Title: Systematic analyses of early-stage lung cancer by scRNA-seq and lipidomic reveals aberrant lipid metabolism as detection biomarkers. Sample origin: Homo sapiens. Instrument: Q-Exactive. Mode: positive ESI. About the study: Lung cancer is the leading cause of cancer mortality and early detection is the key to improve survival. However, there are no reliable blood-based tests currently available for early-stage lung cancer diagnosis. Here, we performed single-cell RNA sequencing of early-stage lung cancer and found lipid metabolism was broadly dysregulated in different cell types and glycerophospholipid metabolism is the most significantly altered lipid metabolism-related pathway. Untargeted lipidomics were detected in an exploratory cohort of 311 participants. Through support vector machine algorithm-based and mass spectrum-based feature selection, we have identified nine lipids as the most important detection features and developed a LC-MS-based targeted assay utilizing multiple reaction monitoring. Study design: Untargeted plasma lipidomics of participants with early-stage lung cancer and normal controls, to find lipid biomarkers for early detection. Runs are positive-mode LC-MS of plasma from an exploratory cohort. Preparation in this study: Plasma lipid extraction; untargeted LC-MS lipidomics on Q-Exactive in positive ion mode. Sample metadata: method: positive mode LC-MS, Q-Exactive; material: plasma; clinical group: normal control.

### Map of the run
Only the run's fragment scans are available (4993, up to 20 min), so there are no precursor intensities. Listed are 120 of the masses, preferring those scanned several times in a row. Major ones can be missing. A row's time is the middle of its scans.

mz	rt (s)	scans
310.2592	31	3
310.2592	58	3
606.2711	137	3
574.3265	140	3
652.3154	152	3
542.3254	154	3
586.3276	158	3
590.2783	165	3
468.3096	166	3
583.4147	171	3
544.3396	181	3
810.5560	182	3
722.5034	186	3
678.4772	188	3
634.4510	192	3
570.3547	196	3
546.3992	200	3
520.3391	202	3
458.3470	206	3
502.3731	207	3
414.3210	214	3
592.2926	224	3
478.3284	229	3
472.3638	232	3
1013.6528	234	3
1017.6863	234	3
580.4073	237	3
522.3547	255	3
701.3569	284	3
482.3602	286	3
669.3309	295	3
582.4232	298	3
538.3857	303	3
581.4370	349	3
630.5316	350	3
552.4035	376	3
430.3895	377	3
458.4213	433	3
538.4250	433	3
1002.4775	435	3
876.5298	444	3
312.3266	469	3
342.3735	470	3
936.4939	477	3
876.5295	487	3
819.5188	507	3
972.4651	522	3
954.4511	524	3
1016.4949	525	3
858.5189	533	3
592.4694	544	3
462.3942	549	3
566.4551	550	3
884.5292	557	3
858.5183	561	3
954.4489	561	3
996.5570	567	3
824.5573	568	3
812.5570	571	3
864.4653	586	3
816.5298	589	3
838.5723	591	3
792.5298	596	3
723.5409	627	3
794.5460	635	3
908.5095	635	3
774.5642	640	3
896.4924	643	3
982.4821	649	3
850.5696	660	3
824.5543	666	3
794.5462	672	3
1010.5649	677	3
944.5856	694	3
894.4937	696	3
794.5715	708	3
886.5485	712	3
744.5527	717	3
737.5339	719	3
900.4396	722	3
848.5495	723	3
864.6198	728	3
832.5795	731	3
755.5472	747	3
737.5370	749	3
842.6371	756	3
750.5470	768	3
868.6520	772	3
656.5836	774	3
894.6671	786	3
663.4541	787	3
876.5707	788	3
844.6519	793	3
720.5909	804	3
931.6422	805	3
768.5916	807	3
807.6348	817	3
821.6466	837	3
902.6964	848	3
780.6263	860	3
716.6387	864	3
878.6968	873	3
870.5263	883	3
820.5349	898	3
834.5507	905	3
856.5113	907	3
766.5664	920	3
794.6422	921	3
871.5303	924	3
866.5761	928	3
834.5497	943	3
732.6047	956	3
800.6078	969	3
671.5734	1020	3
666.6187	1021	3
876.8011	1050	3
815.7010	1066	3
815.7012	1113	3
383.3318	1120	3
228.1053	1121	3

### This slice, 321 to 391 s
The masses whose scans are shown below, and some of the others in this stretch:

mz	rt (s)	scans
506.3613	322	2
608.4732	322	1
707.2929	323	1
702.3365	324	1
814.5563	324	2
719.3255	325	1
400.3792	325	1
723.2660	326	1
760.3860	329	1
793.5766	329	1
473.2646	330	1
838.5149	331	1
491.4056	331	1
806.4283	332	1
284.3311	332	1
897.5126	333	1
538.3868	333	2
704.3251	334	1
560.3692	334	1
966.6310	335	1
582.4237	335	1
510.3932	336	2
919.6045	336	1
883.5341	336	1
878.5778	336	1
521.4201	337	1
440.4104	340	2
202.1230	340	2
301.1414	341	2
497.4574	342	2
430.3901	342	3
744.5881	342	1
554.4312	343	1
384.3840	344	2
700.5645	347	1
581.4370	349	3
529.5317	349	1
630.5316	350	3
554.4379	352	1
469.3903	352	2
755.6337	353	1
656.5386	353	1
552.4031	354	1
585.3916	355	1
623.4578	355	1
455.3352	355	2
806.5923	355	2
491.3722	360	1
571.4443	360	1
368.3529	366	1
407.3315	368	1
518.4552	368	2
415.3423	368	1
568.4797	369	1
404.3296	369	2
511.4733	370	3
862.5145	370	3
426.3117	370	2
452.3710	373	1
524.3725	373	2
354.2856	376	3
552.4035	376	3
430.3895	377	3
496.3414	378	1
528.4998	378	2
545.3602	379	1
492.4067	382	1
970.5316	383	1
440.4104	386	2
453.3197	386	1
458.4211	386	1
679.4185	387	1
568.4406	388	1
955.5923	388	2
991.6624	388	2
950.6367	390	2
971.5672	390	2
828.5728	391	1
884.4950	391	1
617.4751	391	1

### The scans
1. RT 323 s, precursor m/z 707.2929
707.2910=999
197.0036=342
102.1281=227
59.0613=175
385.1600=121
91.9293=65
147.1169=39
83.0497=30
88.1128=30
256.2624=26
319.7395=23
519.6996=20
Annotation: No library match. Formula: undetermined. Fragments with one fitting formula: 147.1169 C11H15+, 102.1281 C6H16N+, 88.1128 C5H14N+, 59.0613 C2H7N2+.

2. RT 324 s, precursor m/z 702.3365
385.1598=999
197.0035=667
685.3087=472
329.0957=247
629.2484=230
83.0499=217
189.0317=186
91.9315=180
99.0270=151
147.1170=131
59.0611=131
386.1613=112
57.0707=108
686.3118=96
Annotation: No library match. Formula: undetermined. Fragments with one fitting formula: 147.1170 C11H15+, 59.0611 C2H7N2+, 57.0707 C4H9+.

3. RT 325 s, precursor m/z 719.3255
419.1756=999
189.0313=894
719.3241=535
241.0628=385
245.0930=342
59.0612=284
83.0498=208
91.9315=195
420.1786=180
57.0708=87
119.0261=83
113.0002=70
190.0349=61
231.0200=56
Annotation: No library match. Formula: undetermined. Fragments with one fitting formula: 59.0612 C2H7N2+, 57.0708 C4H9+.

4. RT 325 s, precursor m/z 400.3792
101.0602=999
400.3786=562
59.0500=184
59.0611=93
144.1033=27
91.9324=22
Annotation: Tentative composition C24H50NO3+. Estimated probability 0.50.

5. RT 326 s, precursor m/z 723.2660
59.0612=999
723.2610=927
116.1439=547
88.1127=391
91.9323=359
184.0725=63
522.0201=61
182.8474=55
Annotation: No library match. Formula: undetermined. Fragments with one fitting formula: 116.1439 C7H18N+, 88.1127 C5H14N+, 59.0612 C2H7N2+.

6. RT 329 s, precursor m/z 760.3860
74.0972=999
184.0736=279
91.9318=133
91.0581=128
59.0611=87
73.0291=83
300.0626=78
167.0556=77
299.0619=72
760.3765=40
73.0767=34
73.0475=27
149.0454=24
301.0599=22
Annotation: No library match. Formula: undetermined. Fragments with one fitting formula: 74.0972 C4H12N+, 73.0291 C3H5O2+, 59.0611 C2H7N2+.

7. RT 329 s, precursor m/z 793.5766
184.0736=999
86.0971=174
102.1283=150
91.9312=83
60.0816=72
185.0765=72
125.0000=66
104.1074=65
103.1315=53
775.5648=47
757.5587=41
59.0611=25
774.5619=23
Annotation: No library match. Formula: undetermined. Fragments with one fitting formula: 104.1074 C5H14NO+, 102.1283 C6H16N+, 86.0971 C5H12N+, 60.0816 C3H10N+.

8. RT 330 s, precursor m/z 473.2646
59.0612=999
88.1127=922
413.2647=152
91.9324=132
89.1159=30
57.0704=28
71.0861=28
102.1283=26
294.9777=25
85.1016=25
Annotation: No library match. Formula candidates: C26H37N2O6+ 0.22. Fragments with one fitting formula: 88.1127 C5H14N+, 59.0612 C2H7N2+.

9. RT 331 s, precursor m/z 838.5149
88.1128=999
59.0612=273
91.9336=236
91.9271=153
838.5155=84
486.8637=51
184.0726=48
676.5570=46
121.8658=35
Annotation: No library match. Formula: undetermined. Fragments with one fitting formula: 88.1128 C5H14N+, 59.0612 C2H7N2+.

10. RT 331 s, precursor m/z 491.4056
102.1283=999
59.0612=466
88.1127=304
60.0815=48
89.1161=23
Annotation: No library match. Formula candidates: C26H55N2O6+ 0.77. Assuming C26H55N2O6+: fragments: 102.1283 C6H16N+, 59.0612 C2H7N2+.

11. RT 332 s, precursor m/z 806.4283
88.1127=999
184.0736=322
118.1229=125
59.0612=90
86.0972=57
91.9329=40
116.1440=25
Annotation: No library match. Formula: undetermined. Fragments with one fitting formula: 118.1229 C6H16NO+, 88.1127 C5H14N+, 86.0972 C5H12N+, 59.0612 C2H7N2+.

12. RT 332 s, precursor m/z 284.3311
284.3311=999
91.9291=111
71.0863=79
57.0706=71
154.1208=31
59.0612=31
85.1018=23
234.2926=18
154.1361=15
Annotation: Peaks explained: 71.0863 C5H11+, 57.0706 C4H9+. Ion formula C19H42N+; adduct and structure open.

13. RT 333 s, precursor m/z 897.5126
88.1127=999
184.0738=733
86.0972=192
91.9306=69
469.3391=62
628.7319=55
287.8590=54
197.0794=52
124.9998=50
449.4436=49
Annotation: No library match. Formula: undetermined. Fragments with one fitting formula: 88.1127 C5H14N+, 86.0972 C5H12N+.

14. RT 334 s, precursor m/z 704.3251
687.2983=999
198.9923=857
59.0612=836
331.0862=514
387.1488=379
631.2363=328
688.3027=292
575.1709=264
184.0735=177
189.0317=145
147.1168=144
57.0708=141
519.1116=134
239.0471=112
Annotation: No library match. Formula: undetermined. Neutral losses: NH3 to 687.2983. Fragments with one fitting formula: 59.0612 C2H7N2+, 57.0708 C4H9+.

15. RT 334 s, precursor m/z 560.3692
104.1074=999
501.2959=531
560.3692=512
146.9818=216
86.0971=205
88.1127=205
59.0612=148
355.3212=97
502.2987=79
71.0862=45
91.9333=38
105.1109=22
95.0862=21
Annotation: Assigned ions: 501.2959 C24H47NaO7P+, 355.3212 C22H43O3+, 146.9818 C2H5NaO4P+, 104.1074 C5H14NO+, 88.1127 C5H14N+, 86.0971 C5H12N+. Probably LPC 19:0, C27H56NO7P, as [M+Na]+. Estimated probability 0.88.

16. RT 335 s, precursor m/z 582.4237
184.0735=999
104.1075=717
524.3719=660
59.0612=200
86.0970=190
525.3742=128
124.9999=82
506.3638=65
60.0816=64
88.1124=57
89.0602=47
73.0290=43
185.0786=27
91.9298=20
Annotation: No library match. Formula: undetermined. Fragments with one fitting formula: 104.1075 C5H14NO+, 88.1124 C5H14N+, 86.0970 C5H12N+, 60.0816 C3H10N+, 59.0612 C2H7N2+.

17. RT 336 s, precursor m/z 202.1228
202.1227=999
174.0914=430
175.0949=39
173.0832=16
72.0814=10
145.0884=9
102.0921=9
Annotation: Tentatively 6-ethoxy-2,4-dimethylquinoline, CCOc1ccc2nc(C)cc(C)c2c1 (C13H15NO, [M+H]+). Estimated probability 0.66.
Chance of each structure for C13H15NO [M+H]+: 0.66 6-ethoxy-2,4-dimethylquinoline, CCOc1ccc2nc(C)cc(C)c2c1; 0.34 other

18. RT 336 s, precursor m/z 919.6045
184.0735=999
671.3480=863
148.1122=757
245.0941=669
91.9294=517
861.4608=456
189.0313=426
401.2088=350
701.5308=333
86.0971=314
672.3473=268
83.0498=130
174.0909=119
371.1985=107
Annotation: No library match. Formula: undetermined. Fragments with one fitting formula: 148.1122 C10H14N+, 86.0971 C5H12N+.

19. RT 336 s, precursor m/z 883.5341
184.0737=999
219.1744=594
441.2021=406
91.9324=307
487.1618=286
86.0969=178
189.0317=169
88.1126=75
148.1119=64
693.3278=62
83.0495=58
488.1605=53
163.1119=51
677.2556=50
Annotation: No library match. Formula: undetermined. Fragments with one fitting formula: 88.1126 C5H14N+, 86.0969 C5H12N+.

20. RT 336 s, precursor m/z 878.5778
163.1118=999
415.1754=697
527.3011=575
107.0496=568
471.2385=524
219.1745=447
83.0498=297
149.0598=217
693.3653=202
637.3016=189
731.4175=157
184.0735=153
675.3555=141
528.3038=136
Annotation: Assigned ions: 527.3011 C31H43O7+, 415.1754 C23H27O7+, 163.1118 C11H15O+. Likely formula C52H76O10 ([M+NH4]+, ion C52H80NO10+). Estimated probability 0.76. Class: Benzene and substituted derivatives.

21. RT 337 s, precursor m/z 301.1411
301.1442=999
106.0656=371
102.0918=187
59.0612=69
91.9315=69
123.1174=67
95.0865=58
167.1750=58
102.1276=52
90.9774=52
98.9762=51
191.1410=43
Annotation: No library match. Formula candidates: C14H17N6O2+ 0.18. Fragments with one fitting formula: 123.1174 C9H15+, 106.0656 C7H8N+, 102.1276 C6H16N+, 95.0865 C7H11+, 59.0612 C2H7N2+.

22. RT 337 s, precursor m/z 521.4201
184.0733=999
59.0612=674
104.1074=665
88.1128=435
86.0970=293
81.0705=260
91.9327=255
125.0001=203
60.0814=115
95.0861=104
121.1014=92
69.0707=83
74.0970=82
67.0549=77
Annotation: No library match. Formula: undetermined. Fragments with one fitting formula: 104.1074 C5H14NO+, 88.1128 C5H14N+, 86.0970 C5H12N+, 81.0705 C6H9+, 59.0612 C2H7N2+.

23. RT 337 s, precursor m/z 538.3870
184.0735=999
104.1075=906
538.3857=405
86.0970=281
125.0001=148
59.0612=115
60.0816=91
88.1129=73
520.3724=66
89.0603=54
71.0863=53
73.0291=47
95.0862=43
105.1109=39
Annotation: Appears at about the same time as scan 15, and together they fit one molecule, C27H56NO7P, as [M+Na]+ there and [M+H]+ here. Fragment formulas: 125.0001 C2H6O4P+, 104.1075 C5H14NO+, 88.1129 C5H14N+, 86.0970 C5H12N+, 71.0863 C5H11+, 60.0816 C3H10N+. Lipid: LPC 19:0 (C27H56NO7P, [M+H]+). Branching and the place of the chain on the backbone are not determined.

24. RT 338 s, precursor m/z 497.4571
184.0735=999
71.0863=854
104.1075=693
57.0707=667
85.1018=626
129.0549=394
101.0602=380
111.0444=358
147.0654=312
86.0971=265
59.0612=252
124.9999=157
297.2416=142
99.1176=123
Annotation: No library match. Formula: undetermined. Fragments with one fitting formula: 104.1075 C5H14NO+, 86.0971 C5H12N+, 85.1018 C6H13+, 71.0863 C5H11+, 57.0707 C4H9+.

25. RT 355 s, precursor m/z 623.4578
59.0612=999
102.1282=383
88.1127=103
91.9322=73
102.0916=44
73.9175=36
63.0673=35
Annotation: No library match. Formula candidates: C42H59N2O2+ 0.24. Fragments with one fitting formula: 102.1282 C6H16N+, 88.1127 C5H14N+, 59.0612 C2H7N2+.

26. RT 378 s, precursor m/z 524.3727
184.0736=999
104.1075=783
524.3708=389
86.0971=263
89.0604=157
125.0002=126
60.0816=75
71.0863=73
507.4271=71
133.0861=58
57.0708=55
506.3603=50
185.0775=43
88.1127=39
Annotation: Assigned ions: 104.1075 C5H14NO+, 86.0971 C5H12N+. Level 3: LPC 18:0 | C26H54NO7P | [M+H]+.

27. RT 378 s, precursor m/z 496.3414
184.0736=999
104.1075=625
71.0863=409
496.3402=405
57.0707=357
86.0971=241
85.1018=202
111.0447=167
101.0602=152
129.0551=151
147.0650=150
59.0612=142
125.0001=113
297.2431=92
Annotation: Fragment formulas: 104.1075 C5H14NO+, 71.0863 C5H11+, 57.0707 C4H9+. LPC 16:0, C24H50NO7P, [M+H]+; lysophosphatidylcholine by its class-specific fragments. The spectrum gives chain length, not branching or attachment site.

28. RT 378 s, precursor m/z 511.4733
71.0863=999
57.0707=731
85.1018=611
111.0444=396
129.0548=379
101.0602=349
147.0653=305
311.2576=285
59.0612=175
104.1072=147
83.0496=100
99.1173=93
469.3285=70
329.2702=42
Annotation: Assigned ions: 111.0444 C6H7O2+, 85.1018 C6H13+, 71.0863 C5H11+, 57.0707 C4H9+. Ion formula C32H63O4+; adduct and structure open. Estimated probability 0.99. Class: Fatty Acyls.

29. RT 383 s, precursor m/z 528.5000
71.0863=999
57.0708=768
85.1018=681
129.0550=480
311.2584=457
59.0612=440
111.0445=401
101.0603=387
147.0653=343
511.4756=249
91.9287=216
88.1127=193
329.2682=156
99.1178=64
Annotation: Peaks explained: 129.0550 C6H9O3+, 85.1018 C6H13+, 71.0863 C5H11+, 57.0708 C4H9+. Ion formula C32H66NO4+; adduct and structure open. Estimated probability 1.00. Class: Fatty Acyls.

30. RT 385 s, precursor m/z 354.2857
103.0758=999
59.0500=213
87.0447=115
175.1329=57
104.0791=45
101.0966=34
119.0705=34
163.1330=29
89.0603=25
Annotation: Peaks explained: 175.1329 C9H19O3+, 103.0758 C5H11O2+, 87.0447 C4H7O2+, 59.0500 C3H7O+. Likely formula C17H36O6 ([M+NH4]+, ion C17H40NO6+). Estimated probability 0.95. Class: Organooxygen compounds.
Chance of each structure for C17H36O6 [M+NH4]+: 0.42 CCCCOCCOCCOCOCCOCCOCCCC; 0.58 other

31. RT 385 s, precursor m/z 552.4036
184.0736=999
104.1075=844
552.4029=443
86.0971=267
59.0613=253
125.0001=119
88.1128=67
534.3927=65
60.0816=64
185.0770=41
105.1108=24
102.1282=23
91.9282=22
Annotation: Peaks explained: 534.3927 C28H57NO6P+, 125.0001 C2H6O4P+, 104.1075 C5H14NO+, 88.1128 C5H14N+, 86.0971 C5H12N+, 60.0816 C3H10N+. Lipid: LPC 20:0 (C28H58NO7P, [M+H]+).

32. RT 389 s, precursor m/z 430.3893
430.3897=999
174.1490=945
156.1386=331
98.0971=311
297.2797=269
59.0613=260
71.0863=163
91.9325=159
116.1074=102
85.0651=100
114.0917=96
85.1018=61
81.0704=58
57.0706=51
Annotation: Assigned ions: 297.2797 C19H37O2+, 174.1490 C9H20NO2+, 156.1386 C9H18NO+, 98.0971 C6H12N+. Likely formula C25H51NO4 ([M+H]+, ion C25H52NO4+). Estimated probability 0.97. Class: Fatty Acyls.
Chance of each structure for C25H51NO4 [M+H]+: 0.19 CCCCCCCCCCCCCCCC(=O)OC(C)CN(CC(C)O)CC(C)O (in silico); 0.81 other

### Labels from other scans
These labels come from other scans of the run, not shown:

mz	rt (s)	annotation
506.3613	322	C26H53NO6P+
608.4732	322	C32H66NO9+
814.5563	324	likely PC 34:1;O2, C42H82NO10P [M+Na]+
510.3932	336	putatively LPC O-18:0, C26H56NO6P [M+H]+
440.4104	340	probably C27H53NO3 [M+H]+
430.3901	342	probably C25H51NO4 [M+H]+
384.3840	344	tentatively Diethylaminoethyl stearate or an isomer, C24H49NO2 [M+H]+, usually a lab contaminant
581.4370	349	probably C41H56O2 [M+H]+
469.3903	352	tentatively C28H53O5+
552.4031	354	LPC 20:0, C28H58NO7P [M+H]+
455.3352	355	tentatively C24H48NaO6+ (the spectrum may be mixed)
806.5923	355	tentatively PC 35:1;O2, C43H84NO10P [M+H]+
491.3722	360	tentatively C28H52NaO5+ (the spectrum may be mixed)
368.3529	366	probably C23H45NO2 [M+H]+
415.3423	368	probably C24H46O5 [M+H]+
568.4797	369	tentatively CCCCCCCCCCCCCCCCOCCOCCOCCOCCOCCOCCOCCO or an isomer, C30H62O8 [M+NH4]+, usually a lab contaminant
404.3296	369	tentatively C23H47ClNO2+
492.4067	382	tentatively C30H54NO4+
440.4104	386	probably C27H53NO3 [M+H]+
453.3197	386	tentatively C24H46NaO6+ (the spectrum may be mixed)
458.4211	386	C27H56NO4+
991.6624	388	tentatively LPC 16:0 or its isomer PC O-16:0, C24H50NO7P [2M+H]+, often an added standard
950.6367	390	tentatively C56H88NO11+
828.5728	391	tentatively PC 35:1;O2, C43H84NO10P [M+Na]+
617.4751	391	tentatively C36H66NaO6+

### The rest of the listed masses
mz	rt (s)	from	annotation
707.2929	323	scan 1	unlabelled
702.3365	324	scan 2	unlabelled
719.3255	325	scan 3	unlabelled
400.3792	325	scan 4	tentatively C24H50NO3+
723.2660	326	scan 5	unlabelled
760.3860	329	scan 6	unlabelled
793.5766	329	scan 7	unlabelled
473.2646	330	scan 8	unlabelled
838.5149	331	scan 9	unlabelled
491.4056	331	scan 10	unlabelled
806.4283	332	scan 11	unlabelled
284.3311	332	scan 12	probably C19H42N+
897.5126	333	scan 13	unlabelled
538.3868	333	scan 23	LPC 19:0, C27H56NO7P [M+H]+
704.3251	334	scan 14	unlabelled
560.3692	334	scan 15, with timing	probably [M+Na]+ of the molecule that gives 538.3868 (LPC 19:0)
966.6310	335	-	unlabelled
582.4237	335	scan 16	unlabelled
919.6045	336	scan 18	unlabelled
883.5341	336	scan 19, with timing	probably [M+Na]+ of the molecule that gives 878.5778 (C52H76O10)
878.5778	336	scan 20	probably C52H76O10 [M+NH4]+
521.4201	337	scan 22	unlabelled
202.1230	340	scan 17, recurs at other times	tentatively 6-ethoxy-2,4-dimethylquinoline, C13H15NO [M+H]+ (perhaps background, or a peak's tail)
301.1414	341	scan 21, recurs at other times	unlabelled (perhaps background, or a peak's tail)
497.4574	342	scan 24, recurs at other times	unlabelled (perhaps background, or a peak's tail)
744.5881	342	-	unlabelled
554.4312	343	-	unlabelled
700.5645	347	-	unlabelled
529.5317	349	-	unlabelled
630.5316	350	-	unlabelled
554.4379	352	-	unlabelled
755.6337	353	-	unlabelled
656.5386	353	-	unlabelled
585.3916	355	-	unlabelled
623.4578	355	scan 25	unlabelled
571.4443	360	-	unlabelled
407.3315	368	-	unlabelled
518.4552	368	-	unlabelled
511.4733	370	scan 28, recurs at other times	C32H63O4+ (perhaps background, or a peak's tail)
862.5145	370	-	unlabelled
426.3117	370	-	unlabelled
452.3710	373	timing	probably [M+Na]+ of the molecule that gives 430.3895 (C25H51NO4)
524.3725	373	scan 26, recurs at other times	LPC 18:0, C26H54NO7P [M+H]+ (perhaps background, or a peak's tail)
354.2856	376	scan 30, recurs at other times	probably C17H36O6 [M+NH4]+ (perhaps background, or a peak's tail)
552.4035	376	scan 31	LPC 20:0, C28H58NO7P [M+H]+
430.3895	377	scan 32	probably C25H51NO4 [M+H]+
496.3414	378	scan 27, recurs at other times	LPC 16:0, C24H50NO7P [M+H]+ (perhaps background, or a peak's tail)
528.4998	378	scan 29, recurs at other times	C32H66NO4+ (perhaps background, or a peak's tail)
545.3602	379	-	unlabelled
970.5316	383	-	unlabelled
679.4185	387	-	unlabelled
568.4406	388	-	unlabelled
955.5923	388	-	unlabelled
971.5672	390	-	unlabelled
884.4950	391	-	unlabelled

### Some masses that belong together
- At 333 s, 2 masses probably come from one molecule, LPC 19:0 (C27H56NO7P): 538.3868 [M+H]+ and 560.3692 [M+Na]+.
- At 336 s, 2 masses probably come from one molecule, C52H76O10: 878.5778 [M+NH4]+ and 883.5341 [M+Na]+.
- At 377 s, 2 masses probably come from one molecule, C25H51NO4: 430.3895 [M+H]+ and 452.3710 [M+Na]+.